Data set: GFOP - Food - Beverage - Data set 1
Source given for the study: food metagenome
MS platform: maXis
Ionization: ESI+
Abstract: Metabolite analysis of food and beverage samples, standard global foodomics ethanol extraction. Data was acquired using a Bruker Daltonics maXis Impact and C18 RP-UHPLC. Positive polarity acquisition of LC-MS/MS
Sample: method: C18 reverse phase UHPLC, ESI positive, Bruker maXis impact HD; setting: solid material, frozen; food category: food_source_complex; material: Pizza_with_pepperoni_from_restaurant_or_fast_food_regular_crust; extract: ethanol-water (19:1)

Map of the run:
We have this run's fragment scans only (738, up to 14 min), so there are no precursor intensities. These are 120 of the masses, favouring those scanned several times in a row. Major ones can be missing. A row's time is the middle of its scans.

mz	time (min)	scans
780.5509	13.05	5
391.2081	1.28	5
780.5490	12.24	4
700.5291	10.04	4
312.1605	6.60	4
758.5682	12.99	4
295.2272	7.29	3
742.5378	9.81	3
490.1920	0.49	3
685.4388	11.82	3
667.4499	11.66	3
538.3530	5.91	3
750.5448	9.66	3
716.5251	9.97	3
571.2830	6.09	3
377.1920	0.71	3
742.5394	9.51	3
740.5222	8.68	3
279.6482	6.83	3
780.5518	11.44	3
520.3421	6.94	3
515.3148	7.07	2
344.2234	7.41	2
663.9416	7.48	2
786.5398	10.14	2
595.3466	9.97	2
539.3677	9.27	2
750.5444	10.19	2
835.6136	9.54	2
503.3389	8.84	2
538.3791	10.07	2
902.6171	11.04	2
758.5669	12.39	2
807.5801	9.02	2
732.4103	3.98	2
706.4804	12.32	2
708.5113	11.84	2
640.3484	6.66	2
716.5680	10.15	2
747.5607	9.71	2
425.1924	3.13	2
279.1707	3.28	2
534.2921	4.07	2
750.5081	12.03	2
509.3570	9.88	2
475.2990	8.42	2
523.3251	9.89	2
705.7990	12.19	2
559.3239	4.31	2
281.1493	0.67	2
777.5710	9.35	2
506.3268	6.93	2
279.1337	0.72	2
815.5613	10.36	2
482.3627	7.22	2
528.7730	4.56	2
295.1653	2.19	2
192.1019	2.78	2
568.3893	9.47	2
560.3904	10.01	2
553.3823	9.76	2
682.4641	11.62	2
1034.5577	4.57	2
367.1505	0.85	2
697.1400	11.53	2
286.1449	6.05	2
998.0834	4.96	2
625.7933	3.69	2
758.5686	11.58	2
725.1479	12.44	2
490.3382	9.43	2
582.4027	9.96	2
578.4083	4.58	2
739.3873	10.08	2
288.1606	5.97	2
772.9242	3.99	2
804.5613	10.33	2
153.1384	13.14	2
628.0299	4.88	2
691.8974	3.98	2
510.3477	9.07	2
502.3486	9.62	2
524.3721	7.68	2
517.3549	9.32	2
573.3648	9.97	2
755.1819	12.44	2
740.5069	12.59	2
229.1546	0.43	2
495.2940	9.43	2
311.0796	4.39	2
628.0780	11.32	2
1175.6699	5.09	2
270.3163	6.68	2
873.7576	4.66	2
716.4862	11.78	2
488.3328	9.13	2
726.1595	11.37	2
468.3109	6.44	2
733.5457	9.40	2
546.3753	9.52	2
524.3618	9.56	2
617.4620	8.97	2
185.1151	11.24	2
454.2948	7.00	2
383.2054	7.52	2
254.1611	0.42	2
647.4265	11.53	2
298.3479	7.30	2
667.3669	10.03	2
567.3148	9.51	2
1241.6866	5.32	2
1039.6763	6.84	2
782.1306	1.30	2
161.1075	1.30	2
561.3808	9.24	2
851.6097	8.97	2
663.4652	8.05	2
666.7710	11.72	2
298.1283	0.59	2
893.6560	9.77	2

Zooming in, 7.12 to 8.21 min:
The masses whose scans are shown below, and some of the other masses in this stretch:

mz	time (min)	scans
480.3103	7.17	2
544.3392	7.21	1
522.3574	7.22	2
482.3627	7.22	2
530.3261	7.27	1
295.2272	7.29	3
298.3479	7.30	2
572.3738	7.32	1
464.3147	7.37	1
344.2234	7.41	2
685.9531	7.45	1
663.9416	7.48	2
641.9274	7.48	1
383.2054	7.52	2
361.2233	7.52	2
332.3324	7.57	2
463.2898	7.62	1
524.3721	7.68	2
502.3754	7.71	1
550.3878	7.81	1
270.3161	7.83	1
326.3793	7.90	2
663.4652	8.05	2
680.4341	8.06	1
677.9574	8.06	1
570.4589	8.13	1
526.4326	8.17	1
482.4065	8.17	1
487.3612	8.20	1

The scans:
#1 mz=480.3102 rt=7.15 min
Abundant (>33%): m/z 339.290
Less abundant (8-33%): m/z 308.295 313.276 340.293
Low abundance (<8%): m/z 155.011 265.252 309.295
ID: Level 3: LPE 18:1 | C23H46NO7P | [M+H]+. The chain is known only by its carbons and double bonds.
Peak assignments: 155.011 C3H8O5P+; 265.252 C18H33O+; 308.295 C20H38NO+; 313.276 C19H37O3+; 339.290 C21H39O3+

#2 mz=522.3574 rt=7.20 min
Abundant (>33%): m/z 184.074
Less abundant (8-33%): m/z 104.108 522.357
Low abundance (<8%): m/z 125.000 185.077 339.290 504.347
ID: [M+H]+ of LPC 18:1, C26H52NO7P (rule-based lipid annotation).
Peak assignments: 104.108 C5H14NO+; 125.000 C2H6O4P+; 184.074 C5H15NO4P+; 339.290 C21H39O3+; 504.347 C26H51NO6P+; 522.357 C26H53NO7P+ (precursor)

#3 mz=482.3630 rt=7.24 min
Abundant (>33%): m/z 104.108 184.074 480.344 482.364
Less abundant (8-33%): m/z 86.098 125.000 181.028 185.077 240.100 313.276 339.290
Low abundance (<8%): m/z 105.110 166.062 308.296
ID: Likely the lipid LPC O-16:0 (C24H52NO6P, [M+H]+). (p = 0.75).
Peak assignments: 86.098 C5H12N+; 104.108 C5H14NO+; 125.000 C2H6O4P+; 184.074 C5H15NO4P+; 240.100 C8H19NO5P+; 313.276 C19H37O3+; 339.290 C21H39O3+; 482.364 C24H53NO6P+ (precursor)

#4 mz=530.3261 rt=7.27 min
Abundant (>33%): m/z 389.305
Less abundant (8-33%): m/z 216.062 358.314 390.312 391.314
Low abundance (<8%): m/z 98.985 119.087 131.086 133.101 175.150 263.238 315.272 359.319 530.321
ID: lysophosphatidylethanolamine; LPE 22:4; C27H48NO7P; [M+H]+.
Peak assignments: 98.985 H4O4P+; 119.087 C9H11+; 131.086 C10H11+; 133.101 C10H13+; 175.150 C13H19+; 216.062 C5H15NO6P+; 263.238 C18H31O+; 315.272 C22H35O+; 358.314 C24H40NO+; 389.305 C25H41O3+; 390.312 C21H45NO3P+; 530.321 C27H49NO7P+ (precursor)

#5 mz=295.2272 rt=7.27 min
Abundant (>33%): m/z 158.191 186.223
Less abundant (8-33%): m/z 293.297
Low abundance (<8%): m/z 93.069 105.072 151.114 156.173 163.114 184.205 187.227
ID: Composition C18H31O3+; not identified further. This scan alone may not settle the call. Some main peaks are unassigned, so the spectrum may be mixed.

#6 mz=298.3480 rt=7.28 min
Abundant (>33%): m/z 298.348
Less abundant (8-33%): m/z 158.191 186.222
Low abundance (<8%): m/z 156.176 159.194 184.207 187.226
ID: Composition C20H44N+; not identified further. (p = 1.00). Class: Organonitrogen compounds.
Peak assignments: 156.176 C10H22N+; 158.191 C10H24N+; 184.207 C12H26N+; 186.222 C12H28N+; 298.348 C20H44N+ (precursor)

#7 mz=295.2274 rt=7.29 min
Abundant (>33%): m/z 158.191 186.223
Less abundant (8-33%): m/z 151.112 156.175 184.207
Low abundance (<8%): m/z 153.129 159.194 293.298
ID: Composition C18H31O3+; not identified further. This scan alone may not settle the call. Some main peaks are unassigned, so the spectrum may be mixed.

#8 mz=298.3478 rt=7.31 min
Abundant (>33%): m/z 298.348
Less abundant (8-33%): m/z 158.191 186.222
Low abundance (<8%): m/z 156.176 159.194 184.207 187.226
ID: Composition C20H44N+; not identified further. (p = 1.00). Class: Organonitrogen compounds.
Peak assignments: 156.176 C10H22N+; 158.191 C10H24N+; 184.207 C12H26N+; 186.222 C12H28N+; 298.348 C20H44N+ (precursor)

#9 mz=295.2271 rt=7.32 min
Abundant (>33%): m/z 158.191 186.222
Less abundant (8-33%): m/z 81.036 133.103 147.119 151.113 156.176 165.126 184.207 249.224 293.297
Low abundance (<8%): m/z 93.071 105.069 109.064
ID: Composition C18H31O3+; not identified further. This scan alone may not settle the call. Some main peaks are unassigned, so the spectrum may be mixed.

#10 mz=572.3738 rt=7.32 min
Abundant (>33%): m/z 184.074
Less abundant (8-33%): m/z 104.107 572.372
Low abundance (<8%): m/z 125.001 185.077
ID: [M+H]+ of LPC 22:4, C30H54NO7P (rule-based lipid annotation).
Peak assignments: 104.107 C5H14NO+; 125.001 C2H6O4P+; 184.074 C5H15NO4P+; 572.372 C30H55NO7P+ (precursor)

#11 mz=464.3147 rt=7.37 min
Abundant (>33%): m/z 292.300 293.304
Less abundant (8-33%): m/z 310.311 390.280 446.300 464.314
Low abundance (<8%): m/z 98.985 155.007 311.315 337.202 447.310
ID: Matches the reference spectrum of LPE O-18:2: C23H46NO6P, ion [M+H]+. Compound class: ether lysophosphatidylethanolamine.
Peak assignments: 292.300 C20H38N+; 310.311 C20H40NO+; 390.280 C20H41NO4P+; 446.300 C23H45NO5P+; 464.314 C23H47NO6P+ (precursor)

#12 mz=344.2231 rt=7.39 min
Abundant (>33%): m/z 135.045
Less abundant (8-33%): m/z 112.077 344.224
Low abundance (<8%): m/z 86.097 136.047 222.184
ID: Level 2: Piperolein B | C21H29NO3 | [M+H]+ | c1(C=CCCCCCCC(=O)N2CCCCC2)ccc2c(c1)OCO2. Belongs to Benzodioxoles.
Peak assignments: 86.097 C5H12N+ (piece *N1CCCCC1); 112.077 C6H10NO+ (piece *C(=O)N1CCCCC1); 135.045 C8H7O2+; 222.184 C14H24NO+ (piece *C=CCCCCCCC(=O)N1CCCCC1); 344.224 C21H30NO3+ (precursor)

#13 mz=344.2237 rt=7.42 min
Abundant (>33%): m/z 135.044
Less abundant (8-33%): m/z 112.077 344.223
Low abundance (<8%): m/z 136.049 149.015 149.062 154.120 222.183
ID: Neutral formula C21H29NO3 ([M+H]+); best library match Piperolein B, SMILES O=C(CCCCCCC=Cc1ccc2c(c1)OCO2)N1CCCCC1. Belongs to Organoheterocyclic compounds > Benzodioxoles.
Peak assignments: 112.077 C6H10NO+ (piece *C(=O)N1CCCCC1); 135.044 C8H7O2+; 344.223 C21H30NO3+ (precursor)

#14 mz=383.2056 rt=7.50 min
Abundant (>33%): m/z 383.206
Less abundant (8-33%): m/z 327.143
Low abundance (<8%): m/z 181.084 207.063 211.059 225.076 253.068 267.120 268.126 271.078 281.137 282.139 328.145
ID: [M+Na]+ of C18H32O7, probably Tributyl citrate, CCCCOC(=O)CC(O)(CC(=O)OCCCC)C(=O)OCCCC. (p = 0.87). Class: Carboxylic acids and derivatives.
Candidates for C18H32O7 [M+Na]+, with the chance of each: Tributyl citrate, CCCCOC(=O)CC(O)(CC(=O)OCCCC)C(=O)OCCCC (87%); tris(2-methylpropyl) 2-hydroxypropane-1,2,3-tricarboxylate, CC(C)COC(=O)CC(O)(CC(=O)OCC(C)C)C(=O)OCC(C)C (6%); something else (7%)
Peak assignments: 181.084 C8H14NaO3+; 207.063 C9H12NaO4+; 211.059 C8H12NaO5+; 225.076 C9H14NaO5+; 253.068 C10H14NaO6+; 267.120 C12H20NaO5+; 271.078 C10H16NaO7+; 327.143 C14H24NaO7+; 383.206 C18H32NaO7+ (precursor)

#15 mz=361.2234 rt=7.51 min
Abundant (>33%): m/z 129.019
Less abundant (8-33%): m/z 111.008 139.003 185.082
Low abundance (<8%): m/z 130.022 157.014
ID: Elutes with scan 14, and the two masses fit one molecule, C18H32O7, as [M+Na]+ there and [M+H]+ here. C18H32O7, seen as [M+H]+. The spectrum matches Tributyl citrate, CCCCOC(=O)CC(O)(CC(=O)OCCCC)C(=O)OCCCC (MSI level 2). Compound class: Organic acids and derivatives / Carboxylic acids and derivatives.
Peak assignments: 111.008 C5H3O3+; 129.019 C5H5O4+; 157.014 C6H5O5+; 185.082 C9H13O4+

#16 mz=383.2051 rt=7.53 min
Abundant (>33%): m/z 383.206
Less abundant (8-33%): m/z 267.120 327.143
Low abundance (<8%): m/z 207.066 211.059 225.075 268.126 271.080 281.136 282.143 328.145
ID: [M+Na]+ of C18H32O7, probably Tributyl citrate, CCCCOC(=O)CC(O)(CC(=O)OCCCC)C(=O)OCCCC. (p = 0.86). Class: Carboxylic acids and derivatives.
Candidates for C18H32O7 [M+Na]+, with the chance of each: Tributyl citrate, CCCCOC(=O)CC(O)(CC(=O)OCCCC)C(=O)OCCCC (86%); tris(2-methylpropyl) 2-hydroxypropane-1,2,3-tricarboxylate, CC(C)COC(=O)CC(O)(CC(=O)OCC(C)C)C(=O)OCC(C)C (6%); something else (8%)
Peak assignments: 207.066 C11H11O4+; 211.059 C8H12NaO5+; 225.075 C9H14NaO5+; 267.120 C12H20NaO5+; 271.080 C10H16NaO7+; 281.136 C13H22NaO5+; 327.143 C14H24NaO7+; 383.206 C18H32NaO7+ (precursor)

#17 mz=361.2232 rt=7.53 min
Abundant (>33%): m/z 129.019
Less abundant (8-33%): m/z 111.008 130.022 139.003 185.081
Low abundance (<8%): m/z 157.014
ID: Elutes with scan 14, and together they fit one molecule, C18H32O7, as [M+Na]+ there and [M+H]+ here. Level 2: Tributyl citrate | C18H32O7 | [M+H]+ | CCCCOC(=O)CC(O)(CC(=O)OCCCC)C(=O)OCCCC Stereochemistry is not determined. Compound class: Organic acids and derivatives / Carboxylic acids and derivatives.
Peak assignments: 111.008 C5H3O3+; 129.019 C5H5O4+; 157.014 C6H5O5+; 185.081 C9H13O4+

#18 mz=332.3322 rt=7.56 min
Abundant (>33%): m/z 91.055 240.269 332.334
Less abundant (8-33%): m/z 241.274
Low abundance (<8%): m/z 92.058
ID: Benzyl-dimethyl-tetradecylammonium, CCCCCCCCCCCCCC[N+](C)(C)Cc1ccccc1 or a close isomer (C23H42N, [M]+). (p = 0.95). Class: Benzene and substituted derivatives.
Peak assignments: 91.055 C7H7+; 240.269 C16H34N+; 332.334 C23H42N+ (precursor)

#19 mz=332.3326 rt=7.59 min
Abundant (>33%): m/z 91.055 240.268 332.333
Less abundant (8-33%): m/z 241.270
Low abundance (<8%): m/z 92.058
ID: Benzyl-dimethyl-tetradecylammonium, CCCCCCCCCCCCCC[N+](C)(C)Cc1ccccc1 or a close isomer (C23H42N, [M]+). (p = 0.97). Class: Benzene and substituted derivatives.
Peak assignments: 91.055 C7H7+; 240.268 C16H34N+; 332.333 C23H42N+ (precursor)

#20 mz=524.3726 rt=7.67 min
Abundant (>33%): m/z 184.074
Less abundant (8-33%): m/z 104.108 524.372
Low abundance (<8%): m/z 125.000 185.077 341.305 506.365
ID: Lipid: LPC 18:0 (C26H54NO7P, [M+H]+).
Peak assignments: 104.108 C5H14NO+; 125.000 C2H6O4P+; 184.074 C5H15NO4P+; 341.305 C21H41O3+; 506.365 C26H53NO6P+; 524.372 C26H55NO7P+ (precursor)

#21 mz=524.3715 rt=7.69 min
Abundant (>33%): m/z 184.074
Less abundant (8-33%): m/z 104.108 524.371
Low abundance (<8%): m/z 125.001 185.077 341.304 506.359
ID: Fragments are those of a lysophosphatidylcholine. Mass fits LPC 18:0, C26H54NO7P, as [M+H]+. Branching and the place of the chain on the backbone are not determined.
Peak assignments: 104.108 C5H14NO+; 125.001 C2H6O4P+; 184.074 C5H15NO4P+; 341.304 C21H41O3+; 506.359 C26H53NO6P+; 524.371 C26H55NO7P+ (precursor)

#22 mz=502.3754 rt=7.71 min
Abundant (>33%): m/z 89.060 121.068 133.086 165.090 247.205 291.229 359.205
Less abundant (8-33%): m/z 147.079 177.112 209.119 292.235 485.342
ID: Tentatively CCCCCCCCCc1ccc(OCCOCCOCCOCCOCCOCCO)cc1 or a related isomer (C27H48O7, [M+NH4]+). (p = 0.51). Class: Benzene and substituted derivatives.
Candidates for C27H48O7 [M+NH4]+, with the chance of each: CCCCCCCCCc1ccc(OCCOCCOCCOCCOCCOCCO)cc1 (37%); CCCCCCC(C)(C)c1ccc(OCCOCCOCCOCCOCCOCCO)cc1 (29%); CCC(C)CCC(CC)c1ccc(OCCOCCOCCOCCOCCOCCO)cc1 (4%); something else (30%)
Peak assignments: 165.090 C10H13O2+; 209.119 C12H17O3+; 247.205 C17H27O+; 359.205 C18H31O7+

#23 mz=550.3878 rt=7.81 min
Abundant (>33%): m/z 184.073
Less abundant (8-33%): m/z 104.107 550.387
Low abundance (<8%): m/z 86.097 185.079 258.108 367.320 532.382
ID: Level 3: LPC 20:1 | C28H56NO7P | [M+H]+. Double-bond position and branching are not determined.
Peak assignments: 86.097 C5H12N+; 104.107 C5H14NO+; 184.073 C5H15NO4P+; 367.320 C23H43O3+; 532.382 C28H55NO6P+; 550.387 C28H57NO7P+ (precursor)

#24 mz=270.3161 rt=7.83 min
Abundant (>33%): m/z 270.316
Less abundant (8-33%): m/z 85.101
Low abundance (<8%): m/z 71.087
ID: Composition C18H40N+; not identified further. (p = 1.00). Class: Organonitrogen compounds.
Peak assignments: 71.087 C5H11+; 85.101 C6H13+; 270.316 C18H40N+ (precursor)

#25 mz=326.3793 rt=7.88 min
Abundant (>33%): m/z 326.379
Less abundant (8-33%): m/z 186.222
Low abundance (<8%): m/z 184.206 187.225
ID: Didecyl-dimethylammonium, CCCCCCCCCC[N+](C)(C)CCCCCCCCCC or a close isomer (C22H48N, [M]+). (p = 0.96). Class: Organonitrogen compounds.
Peak assignments: 184.206 C12H26N+; 186.222 C12H28N+; 326.379 C22H48N+ (precursor)

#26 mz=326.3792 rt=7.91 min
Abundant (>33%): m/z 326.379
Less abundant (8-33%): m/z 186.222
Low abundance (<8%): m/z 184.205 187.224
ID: Didecyl-dimethylammonium, CCCCCCCCCC[N+](C)(C)CCCCCCCCCC or a close isomer (C22H48N, [M]+). (p = 0.96). Class: Organonitrogen compounds.
Peak assignments: 186.222 C12H28N+; 326.379 C22H48N+ (precursor)

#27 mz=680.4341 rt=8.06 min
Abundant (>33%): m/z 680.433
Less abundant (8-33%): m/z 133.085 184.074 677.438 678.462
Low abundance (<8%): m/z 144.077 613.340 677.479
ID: Formula only (level 4): ion C37H63NO8P+; adduct uncertain.
Peak assignments: 184.074 C5H15NO4P+; 680.433 C37H63NO8P+ (precursor)

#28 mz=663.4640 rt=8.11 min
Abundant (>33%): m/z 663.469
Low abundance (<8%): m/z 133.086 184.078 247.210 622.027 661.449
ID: Best ion formula, uncertain: C33H68NaO11+. Another ion of the same compound would help confirm this.

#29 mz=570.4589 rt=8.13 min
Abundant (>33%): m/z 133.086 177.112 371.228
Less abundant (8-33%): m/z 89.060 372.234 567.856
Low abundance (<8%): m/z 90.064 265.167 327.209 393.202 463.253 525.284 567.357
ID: Likely formula C29H60O9 ([M+NH4]+, ion C29H64NO9+). (p = 0.92). Class: Organooxygen compounds.
Candidates for C29H60O9 [M+NH4]+, with the chance of each: CCCCCCCCCCCC(C)OCCOCCOCCOCCOCCOCCOCCOCCO (26%); CCCCCCCCCCCCCOCCOCCOCCOCCOCCOCCOCCOCCO (14%); CCCCCCCCCCC(CC)OCCOCCOCCOCCOCCOCCOCCOCCO (in silico) (4%); CCCCCCC(CCCCCC)OCCOCCOCCOCCOCCOCCOCCOCCO (in silico) (3%); something else (53%)
Peak assignments: 89.060 C4H9O2+; 133.086 C6H13O3+; 177.112 C8H17O4+; 265.167 C12H25O6+; 371.228 C16H35O9+

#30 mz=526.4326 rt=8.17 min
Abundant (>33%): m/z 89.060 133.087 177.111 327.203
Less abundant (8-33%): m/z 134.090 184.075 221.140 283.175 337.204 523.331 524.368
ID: Likely formula C27H56O8 ([M+NH4]+, ion C27H60NO8+). (p = 0.95). Class: Organooxygen compounds.
Candidates for C27H56O8 [M+NH4]+, with the chance of each: CCCCCCCCCCCCCOCCOCCOCCOCCOCCOCCOCCO (19%); CCCCCCCCCCCC(C)OCCOCCOCCOCCOCCOCCOCCO (in silico) (10%); something else (71%)
Peak assignments: 283.175 C12H27O7+; 327.203 C14H31O8+

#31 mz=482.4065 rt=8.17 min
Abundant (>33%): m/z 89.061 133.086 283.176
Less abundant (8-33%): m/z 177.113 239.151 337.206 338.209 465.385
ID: Likely formula C25H52O7 ([M+NH4]+, ion C25H56NO7+). (p = 0.86).
Candidates for C25H52O7 [M+NH4]+, with the chance of each: CCCCCCCCCCCCCOCCOCCOCCOCCOCCOCCO (24%); CCCCCCCCCCCC(C)OCCOCCOCCOCCOCCOCCO (in silico) (8%); something else (68%)
Peak assignments: 239.151 C10H23O6+; 283.176 C12H27O7+; 465.385 C25H53O7+

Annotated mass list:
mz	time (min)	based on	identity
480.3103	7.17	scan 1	LPE 18:1, C23H46NO7P [M+H]+
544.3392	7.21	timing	probably [M+Na]+ of the molecule that gives 522.3574 (LPC 18:1)
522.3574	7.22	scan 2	LPC 18:1, C26H52NO7P [M+H]+
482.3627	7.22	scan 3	likely LPC O-16:0, C24H52NO6P [M+H]+
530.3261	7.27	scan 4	LPE 22:4, C27H48NO7P [M+H]+
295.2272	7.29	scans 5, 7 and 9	probably C18H31O3+ (the spectrum may be mixed)
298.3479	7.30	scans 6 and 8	C20H44N+
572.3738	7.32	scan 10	LPC 22:4, C30H54NO7P [M+H]+
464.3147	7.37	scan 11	putatively LPE O-18:2, C23H46NO6P [M+H]+
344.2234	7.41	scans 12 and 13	putatively Piperolein B, C21H29NO3 [M+H]+
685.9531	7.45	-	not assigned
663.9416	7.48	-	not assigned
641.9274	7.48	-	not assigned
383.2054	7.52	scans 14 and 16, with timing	probably [M+Na]+ of the molecule that gives 361.2233 (putatively Tributyl citrate), usually a lab contaminant
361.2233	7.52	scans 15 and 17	putatively Tributyl citrate, C18H32O7 [M+H]+, usually a lab contaminant
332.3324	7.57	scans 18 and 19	Benzyl-dimethyl-tetradecylammonium or an isomer, C23H42N [M]+, usually a lab contaminant
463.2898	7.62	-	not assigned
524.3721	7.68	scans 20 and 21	LPC 18:0, C26H54NO7P [M+H]+
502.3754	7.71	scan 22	tentatively CCCCCCCCCc1ccc(OCCOCCOCCOCCOCCOCCO)cc1 or an isomer, C27H48O7 [M+NH4]+, usually a lab contaminant
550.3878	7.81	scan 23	LPC 20:1, C28H56NO7P [M+H]+
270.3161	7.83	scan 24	C18H40N+
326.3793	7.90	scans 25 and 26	Didecyl-dimethylammonium or an isomer, C22H48N [M]+, usually a lab contaminant
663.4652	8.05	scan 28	tentatively C33H68NaO11+
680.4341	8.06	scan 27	C37H63NO8P+
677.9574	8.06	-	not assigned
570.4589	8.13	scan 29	probably C29H60O9 [M+NH4]+
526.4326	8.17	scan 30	probably C27H56O8 [M+NH4]+
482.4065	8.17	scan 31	probably C25H52O7 [M+NH4]+
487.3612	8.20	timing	probably [M+Na]+ of the molecule that gives 482.4065 (C25H52O7)

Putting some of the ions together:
- At 7.22 min, 2 masses probably come from one molecule, LPC 18:1 (C26H52NO7P): 522.3574 [M+H]+ and 544.3392 [M+Na]+.
- At 7.52 min, 2 masses probably come from one molecule, putatively Tributyl citrate (C18H32O7), usually a lab contaminant: 361.2233 [M+H]+ and 383.2054 [M+Na]+.
- At 8.17 min, 2 masses probably come from one molecule, C25H52O7: 482.4065 [M+NH4]+ and 487.3612 [M+Na]+.